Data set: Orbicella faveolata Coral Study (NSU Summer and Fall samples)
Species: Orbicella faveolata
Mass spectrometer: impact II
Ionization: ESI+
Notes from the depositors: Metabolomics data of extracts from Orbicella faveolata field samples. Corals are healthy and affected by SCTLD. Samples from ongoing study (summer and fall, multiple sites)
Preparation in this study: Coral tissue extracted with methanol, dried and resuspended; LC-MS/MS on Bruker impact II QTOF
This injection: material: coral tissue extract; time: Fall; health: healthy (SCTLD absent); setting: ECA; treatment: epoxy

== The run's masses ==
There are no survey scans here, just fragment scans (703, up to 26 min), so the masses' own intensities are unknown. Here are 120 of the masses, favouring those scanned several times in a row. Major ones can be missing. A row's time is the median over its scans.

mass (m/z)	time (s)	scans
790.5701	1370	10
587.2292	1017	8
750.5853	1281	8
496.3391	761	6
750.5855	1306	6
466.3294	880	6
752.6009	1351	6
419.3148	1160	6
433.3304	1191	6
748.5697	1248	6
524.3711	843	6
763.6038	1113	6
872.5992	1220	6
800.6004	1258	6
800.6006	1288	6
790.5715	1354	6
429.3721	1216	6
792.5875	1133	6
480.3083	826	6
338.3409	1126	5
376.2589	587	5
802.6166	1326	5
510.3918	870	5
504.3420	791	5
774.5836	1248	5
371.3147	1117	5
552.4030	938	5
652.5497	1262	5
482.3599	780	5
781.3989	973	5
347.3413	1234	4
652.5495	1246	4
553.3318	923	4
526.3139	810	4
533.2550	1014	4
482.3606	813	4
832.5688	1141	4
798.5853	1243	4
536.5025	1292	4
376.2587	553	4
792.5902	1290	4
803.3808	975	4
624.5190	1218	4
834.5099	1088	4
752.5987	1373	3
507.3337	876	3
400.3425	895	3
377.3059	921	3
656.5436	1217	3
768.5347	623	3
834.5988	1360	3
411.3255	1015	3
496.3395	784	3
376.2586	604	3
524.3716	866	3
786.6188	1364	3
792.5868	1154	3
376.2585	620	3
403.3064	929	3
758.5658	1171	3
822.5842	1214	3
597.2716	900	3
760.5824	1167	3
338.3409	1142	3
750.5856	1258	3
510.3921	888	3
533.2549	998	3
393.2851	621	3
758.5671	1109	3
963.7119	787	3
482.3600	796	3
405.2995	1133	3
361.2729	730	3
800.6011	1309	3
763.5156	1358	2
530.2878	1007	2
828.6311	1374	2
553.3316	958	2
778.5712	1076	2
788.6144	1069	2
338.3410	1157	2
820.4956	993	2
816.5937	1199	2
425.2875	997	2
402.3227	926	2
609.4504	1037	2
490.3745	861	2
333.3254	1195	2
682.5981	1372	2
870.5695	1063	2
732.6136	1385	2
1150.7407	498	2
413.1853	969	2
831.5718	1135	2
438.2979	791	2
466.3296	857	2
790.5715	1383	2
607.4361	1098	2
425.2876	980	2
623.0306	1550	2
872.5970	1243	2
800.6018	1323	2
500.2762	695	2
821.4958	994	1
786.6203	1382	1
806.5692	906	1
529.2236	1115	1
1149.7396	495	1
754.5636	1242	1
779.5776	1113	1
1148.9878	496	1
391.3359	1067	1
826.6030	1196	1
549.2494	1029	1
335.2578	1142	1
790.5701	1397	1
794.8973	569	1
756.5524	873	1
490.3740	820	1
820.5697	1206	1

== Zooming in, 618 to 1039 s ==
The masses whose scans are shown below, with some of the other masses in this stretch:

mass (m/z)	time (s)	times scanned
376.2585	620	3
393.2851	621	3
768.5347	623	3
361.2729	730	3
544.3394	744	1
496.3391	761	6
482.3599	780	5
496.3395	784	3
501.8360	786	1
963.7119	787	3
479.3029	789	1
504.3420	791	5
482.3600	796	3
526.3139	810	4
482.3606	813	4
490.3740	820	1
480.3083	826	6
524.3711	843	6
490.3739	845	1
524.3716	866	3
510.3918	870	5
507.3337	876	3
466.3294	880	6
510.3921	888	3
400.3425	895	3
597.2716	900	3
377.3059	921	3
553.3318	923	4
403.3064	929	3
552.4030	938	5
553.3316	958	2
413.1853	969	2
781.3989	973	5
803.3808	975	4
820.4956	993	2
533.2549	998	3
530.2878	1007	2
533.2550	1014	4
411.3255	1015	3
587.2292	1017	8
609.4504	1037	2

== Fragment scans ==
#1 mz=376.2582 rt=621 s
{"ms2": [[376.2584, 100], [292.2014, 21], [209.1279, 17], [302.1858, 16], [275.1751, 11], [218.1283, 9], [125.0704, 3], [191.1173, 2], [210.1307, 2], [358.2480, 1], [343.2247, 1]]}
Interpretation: Tentatively CC(C)(C)C(=O)Nc1cc(NC(=O)C(C)(C)C)cc(NC(=O)C(C)(C)C)c1 (C21H33N3O3, [M+H]+).
Annotated peaks:
- m/z 125.0704 C6H9N2O+
- m/z 191.1173 C11H15N2O+
- m/z 209.1279 C11H17N2O2+
- m/z 218.1283 C12H16N3O+
- m/z 275.1751 C16H23N2O2+
- m/z 292.2014 C16H26N3O2+ (C5H8O lost)
- m/z 302.1858 C17H24N3O2+ (C4H10O lost)
- m/z 376.2584 C21H34N3O3+ precursor
Ranked candidates for C21H33N3O3 [M+H]+:
- CC(C)(C)C(=O)Nc1cc(NC(=O)C(C)(C)C)cc(NC(=O)C(C)(C)C)c1, p=69%
- something else, p=31%

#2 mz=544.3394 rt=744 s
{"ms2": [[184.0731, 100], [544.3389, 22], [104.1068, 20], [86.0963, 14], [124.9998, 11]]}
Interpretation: Tentatively the lipid LPC 20:4 (C28H50NO7P, [M+H]+).
Annotated peaks:
- m/z 86.0963 C5H12N+
- m/z 104.1068 C5H14NO+
- m/z 124.9998 C2H6O4P+
- m/z 544.3389 C28H51NO7P+ precursor

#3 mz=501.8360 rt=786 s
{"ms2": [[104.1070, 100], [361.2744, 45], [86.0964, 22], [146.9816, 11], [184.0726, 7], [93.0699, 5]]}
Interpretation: By mass alone: 104.1070 C5H14NO+, 93.0699 C7H9+, 86.0964 C5H12N+. Often a marker: 104.1070 (choline); isomers are possible.

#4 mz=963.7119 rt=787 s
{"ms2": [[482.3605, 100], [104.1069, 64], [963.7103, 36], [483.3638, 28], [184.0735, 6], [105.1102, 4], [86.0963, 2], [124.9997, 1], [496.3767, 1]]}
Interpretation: Ion formula probably C48H105N2O12P2+. Class: Glycerophospholipids.
Annotated peaks:
- m/z 104.1069 C5H14NO+
- m/z 963.7103 C48H105N2O12P2+ precursor

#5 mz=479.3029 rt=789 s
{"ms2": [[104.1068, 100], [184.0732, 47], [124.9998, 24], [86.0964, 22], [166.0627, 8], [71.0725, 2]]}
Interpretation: By mass alone: 104.1068 C5H14NO+, 86.0964 C5H12N+. Often a marker: 104.1068 (choline); isomers are possible.

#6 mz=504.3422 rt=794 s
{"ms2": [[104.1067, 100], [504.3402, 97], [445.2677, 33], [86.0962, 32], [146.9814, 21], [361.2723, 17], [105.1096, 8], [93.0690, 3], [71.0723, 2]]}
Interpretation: Tentatively the lipid LPC O-16:0 (C24H52NO6P, [M+Na]+).
Annotated peaks:
- m/z 86.0962 C5H12N+
- m/z 104.1067 C5H14NO+
- m/z 146.9814 C2H5NaO4P+
- m/z 445.2677 C21H43NaO6P+ (C3H9N lost)
- m/z 504.3402 C24H52NNaO6P+ precursor

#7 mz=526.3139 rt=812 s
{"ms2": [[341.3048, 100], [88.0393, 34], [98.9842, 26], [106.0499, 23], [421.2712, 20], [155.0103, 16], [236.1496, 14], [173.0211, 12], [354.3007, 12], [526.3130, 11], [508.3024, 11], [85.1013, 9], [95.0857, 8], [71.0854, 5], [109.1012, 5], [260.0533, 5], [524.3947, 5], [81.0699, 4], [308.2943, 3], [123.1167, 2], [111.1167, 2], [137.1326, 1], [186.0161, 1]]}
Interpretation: Tentatively the lipid LPS 18:0 (C24H48NO9P, [M+H]+).
Annotated peaks:
- m/z 71.0854 C5H11+
- m/z 85.1013 C6H13+
- m/z 88.0393 C3H6NO2+
- m/z 95.0857 C7H11+
- m/z 98.9842 H4O4P+
- m/z 106.0499 C3H8NO3+
- m/z 109.1012 C8H13+
- m/z 155.0103 C3H8O5P+
- m/z 173.0211 C3H10O6P+
- m/z 236.1496 C10H22NO5+
- m/z 341.3048 C21H41O3+
- m/z 354.3007 C21H40NO3+
- m/z 421.2712 C21H42O6P+
- m/z 508.3024 C24H47NO8P+ (H2O lost)
- m/z 526.3130 C24H49NO9P+ precursor

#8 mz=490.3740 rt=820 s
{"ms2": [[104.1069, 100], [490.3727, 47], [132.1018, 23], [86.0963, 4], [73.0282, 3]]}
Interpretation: [M+H]+ of C26H51NO7; probably LDGCC 16:0, CCCCCCCCCCCCCCCC(=O)OCC(O)COC(OCC[N+](C)(C)C)C(=O)[O-] or a near isomer.
Annotated peaks:
- m/z 86.0963 C5H12N+
- m/z 104.1069 C5H14NO+
- m/z 132.1018 C6H14NO2+
- m/z 490.3727 C26H52NO7+ precursor

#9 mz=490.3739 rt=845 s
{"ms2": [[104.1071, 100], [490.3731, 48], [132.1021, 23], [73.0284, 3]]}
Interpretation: [M+H]+ of C26H51NO7; probably LDGCC 16:0, CCCCCCCCCCCCCCCC(=O)OCC(O)COC(OCC[N+](C)(C)C)C(=O)[O-] or a near isomer.
Annotated peaks:
- m/z 104.1071 C5H14NO+
- m/z 132.1021 C6H14NO2+
- m/z 490.3731 C26H52NO7+ precursor

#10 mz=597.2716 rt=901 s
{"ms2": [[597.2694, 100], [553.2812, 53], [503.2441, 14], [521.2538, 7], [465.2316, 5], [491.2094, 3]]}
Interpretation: Formula candidates: C24H46NaO15+, score 0.09. Losses from the precursor: CO2 to 553.2812.

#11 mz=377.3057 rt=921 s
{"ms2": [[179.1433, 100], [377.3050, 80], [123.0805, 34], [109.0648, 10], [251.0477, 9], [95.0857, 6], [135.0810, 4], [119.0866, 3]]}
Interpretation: C24H41O3+; most likely C24H40O3 as [M+H]+. No structure assigned.
Annotated peaks:
- m/z 95.0857 C7H11+
- m/z 109.0648 C7H9O+
- m/z 123.0805 C8H11O+
- m/z 179.1433 C12H19O+
- m/z 377.3050 C24H41O3+ precursor
Ranked candidates for C24H40O3 [M+H]+:
- CCCCCc1oc(C=CCCCCCCCCCCC(=O)O)c(C)c1C (in silico), p=14%
- something else, p=86%

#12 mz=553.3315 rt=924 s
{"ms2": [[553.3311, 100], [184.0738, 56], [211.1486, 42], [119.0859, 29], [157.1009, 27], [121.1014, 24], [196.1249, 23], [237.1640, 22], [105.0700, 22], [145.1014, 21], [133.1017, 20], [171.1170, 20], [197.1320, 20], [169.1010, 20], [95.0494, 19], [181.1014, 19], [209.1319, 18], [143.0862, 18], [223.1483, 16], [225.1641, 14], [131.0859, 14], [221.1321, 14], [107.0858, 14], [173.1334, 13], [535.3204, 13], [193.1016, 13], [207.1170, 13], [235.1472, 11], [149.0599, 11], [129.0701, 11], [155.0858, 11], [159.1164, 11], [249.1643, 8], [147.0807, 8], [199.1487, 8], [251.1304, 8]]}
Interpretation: Losses from the precursor: H2O to 535.3204. By mass alone: 173.1334 C13H17+, 171.1170 C13H15+, 169.1010 C13H13+, 159.1164 C12H15+, 157.1009 C12H13+, 155.0858 C12H11+, 145.1014 C11H13+, 143.0862 C11H11+, 133.1017 C10H13+, 131.0859 C10H11+, 129.0701 C10H9+, 121.1014 C9H13+, 119.0859 C9H11+, 107.0858 C8H11+, 105.0700 C8H9+.

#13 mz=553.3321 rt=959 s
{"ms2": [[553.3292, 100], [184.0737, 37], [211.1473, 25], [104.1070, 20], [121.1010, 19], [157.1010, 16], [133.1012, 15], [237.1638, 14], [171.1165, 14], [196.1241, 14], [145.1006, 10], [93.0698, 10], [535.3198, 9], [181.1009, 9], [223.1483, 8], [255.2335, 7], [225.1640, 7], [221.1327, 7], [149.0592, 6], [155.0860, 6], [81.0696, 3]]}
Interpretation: Losses from the precursor: H2O to 535.3198. By mass alone: 171.1165 C13H15+, 157.1010 C12H13+, 155.0860 C12H11+, 145.1006 C11H13+, 133.1012 C10H13+, 121.1010 C9H13+, 104.1070 C5H14NO+, 93.0698 C7H9+, 81.0696 C6H9+. Often a marker: 104.1070 (choline); isomers are possible.

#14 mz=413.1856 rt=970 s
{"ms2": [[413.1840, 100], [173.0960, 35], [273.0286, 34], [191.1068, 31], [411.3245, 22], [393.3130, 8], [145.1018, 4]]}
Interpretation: Formula candidates: C26H25N2O3+, score 0.09. By mass alone: 145.1018 C11H13+.

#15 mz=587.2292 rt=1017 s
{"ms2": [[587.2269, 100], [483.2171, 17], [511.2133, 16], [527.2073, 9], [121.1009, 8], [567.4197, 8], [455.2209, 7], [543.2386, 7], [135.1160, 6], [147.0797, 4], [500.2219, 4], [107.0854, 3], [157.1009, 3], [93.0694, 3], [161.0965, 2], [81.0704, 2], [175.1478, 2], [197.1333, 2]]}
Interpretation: Losses from the precursor: CO2 to 543.2386, C2H4O2 to 527.2073. By mass alone: 157.1009 C12H13+, 121.1009 C9H13+, 107.0854 C8H11+, 93.0694 C7H9+, 81.0704 C6H9+.

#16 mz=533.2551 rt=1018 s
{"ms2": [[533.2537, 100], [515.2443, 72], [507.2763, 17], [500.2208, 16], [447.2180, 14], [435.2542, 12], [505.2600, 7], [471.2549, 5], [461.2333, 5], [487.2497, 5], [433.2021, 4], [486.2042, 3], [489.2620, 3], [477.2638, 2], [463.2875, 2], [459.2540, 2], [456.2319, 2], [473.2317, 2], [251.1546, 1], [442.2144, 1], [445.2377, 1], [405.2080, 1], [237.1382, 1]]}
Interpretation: C33H33N4O3+; most likely C33H32N4O3 as [M+H]+. No structure assigned. Class: Tetrapyrroles and derivatives. A better scan would help confirm this.
Annotated peaks:
- m/z 433.2021 C28H25N4O+
- m/z 435.2542 C29H31N4+ (C4H2O3 lost)
- m/z 447.2180 C29H27N4O+ (C4H6O2 lost)
- m/z 461.2333 C30H29N4O+ (C3H4O2 lost)
- m/z 471.2549 C32H31N4+ (CH2O3 lost)
- m/z 487.2497 C32H31N4O+ (CH2O2 lost)
- m/z 500.2208 C32H28N4O2+•
- m/z 505.2600 C32H33N4O2+ (CO lost)
- m/z 515.2443 C33H31N4O2+ (H2O lost)
- m/z 533.2537 C33H33N4O3+ precursor

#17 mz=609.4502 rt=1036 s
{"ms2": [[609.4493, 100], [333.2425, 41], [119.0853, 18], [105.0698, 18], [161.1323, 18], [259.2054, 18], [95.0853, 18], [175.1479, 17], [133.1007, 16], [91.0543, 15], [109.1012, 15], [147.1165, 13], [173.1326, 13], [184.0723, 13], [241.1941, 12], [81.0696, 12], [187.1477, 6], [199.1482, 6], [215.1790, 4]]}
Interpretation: Formula candidates: C39H61O5+, score 0.48. By mass alone: 173.1326 C13H17+, 161.1323 C12H17+, 147.1165 C11H15+, 133.1007 C10H13+, 119.0853 C9H11+, 109.1012 C8H13+, 105.0698 C8H9+, 95.0853 C7H11+, 91.0543 C7H7+, 81.0696 C6H9+. Often a marker: 91.0543 (benzyl or tropylium); isomers are possible.

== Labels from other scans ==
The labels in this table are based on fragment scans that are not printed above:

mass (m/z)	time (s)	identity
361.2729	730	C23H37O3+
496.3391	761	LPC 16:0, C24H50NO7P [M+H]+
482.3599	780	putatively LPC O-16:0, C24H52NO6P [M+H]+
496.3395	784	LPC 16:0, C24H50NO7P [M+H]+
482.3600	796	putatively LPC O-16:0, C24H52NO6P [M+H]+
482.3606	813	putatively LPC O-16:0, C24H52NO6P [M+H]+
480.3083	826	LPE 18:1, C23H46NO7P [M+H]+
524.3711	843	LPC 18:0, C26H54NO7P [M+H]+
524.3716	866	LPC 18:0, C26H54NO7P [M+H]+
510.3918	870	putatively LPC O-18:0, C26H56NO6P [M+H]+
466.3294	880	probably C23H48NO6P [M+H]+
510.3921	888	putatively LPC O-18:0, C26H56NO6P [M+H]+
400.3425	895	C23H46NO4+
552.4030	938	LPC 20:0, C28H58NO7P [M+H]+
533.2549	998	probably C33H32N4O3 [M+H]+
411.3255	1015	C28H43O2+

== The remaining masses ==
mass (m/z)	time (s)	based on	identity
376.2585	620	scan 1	tentatively CC(C)(C)C(=O)Nc1cc(NC(=O)C(C)(C)C)cc(NC(=O)C(C)(C)C)c1, C21H33N3O3 [M+H]+, usually a lab contaminant
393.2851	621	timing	probably [M+NH4]+ of the molecule that gives 376.2585 (C21H33N3O3), usually a lab contaminant
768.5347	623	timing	probably [2M+NH4]+ of the molecule that gives 376.2585 (C21H33N3O3), usually a lab contaminant
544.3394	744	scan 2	tentatively LPC 20:4, C28H50NO7P [M+H]+
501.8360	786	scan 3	not assigned
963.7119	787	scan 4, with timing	probably [2M+H]+ of the molecule that gives 504.3420 (tentatively LPC O-16:0)
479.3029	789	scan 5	not assigned
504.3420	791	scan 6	tentatively LPC O-16:0, C24H52NO6P [M+Na]+
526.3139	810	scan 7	tentatively LPS 18:0, C24H48NO9P [M+H]+
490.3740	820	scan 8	likely LDGCC 16:0 or an isomer, C26H51NO7 [M+H]+
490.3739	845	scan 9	likely LDGCC 16:0 or an isomer, C26H51NO7 [M+H]+
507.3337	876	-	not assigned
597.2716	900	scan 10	not assigned
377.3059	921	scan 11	probably C24H40O3 [M+H]+
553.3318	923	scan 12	not assigned
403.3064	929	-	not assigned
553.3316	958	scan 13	not assigned
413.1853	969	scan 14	not assigned
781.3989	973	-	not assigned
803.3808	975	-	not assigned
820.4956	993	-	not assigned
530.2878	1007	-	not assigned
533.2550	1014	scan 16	probably C33H32N4O3 [M+H]+
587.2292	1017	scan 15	not assigned
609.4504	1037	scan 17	not assigned

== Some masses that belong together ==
- At 620 s, 3 masses probably come from one molecule, tentatively CC(C)(C)C(=O)Nc1cc(NC(=O)C(C)(C)C)cc(NC(=O)C(C)(C)C)c1 (C21H33N3O3), usually a lab contaminant: 376.2585 [M+H]+, 393.2851 [M+NH4]+ and 768.5347 [2M+NH4]+.
- At 791 s, 2 masses probably come from one molecule, tentatively LPC O-16:0 (C24H52NO6P): 504.3420 [M+Na]+ and 963.7119 [2M+H]+.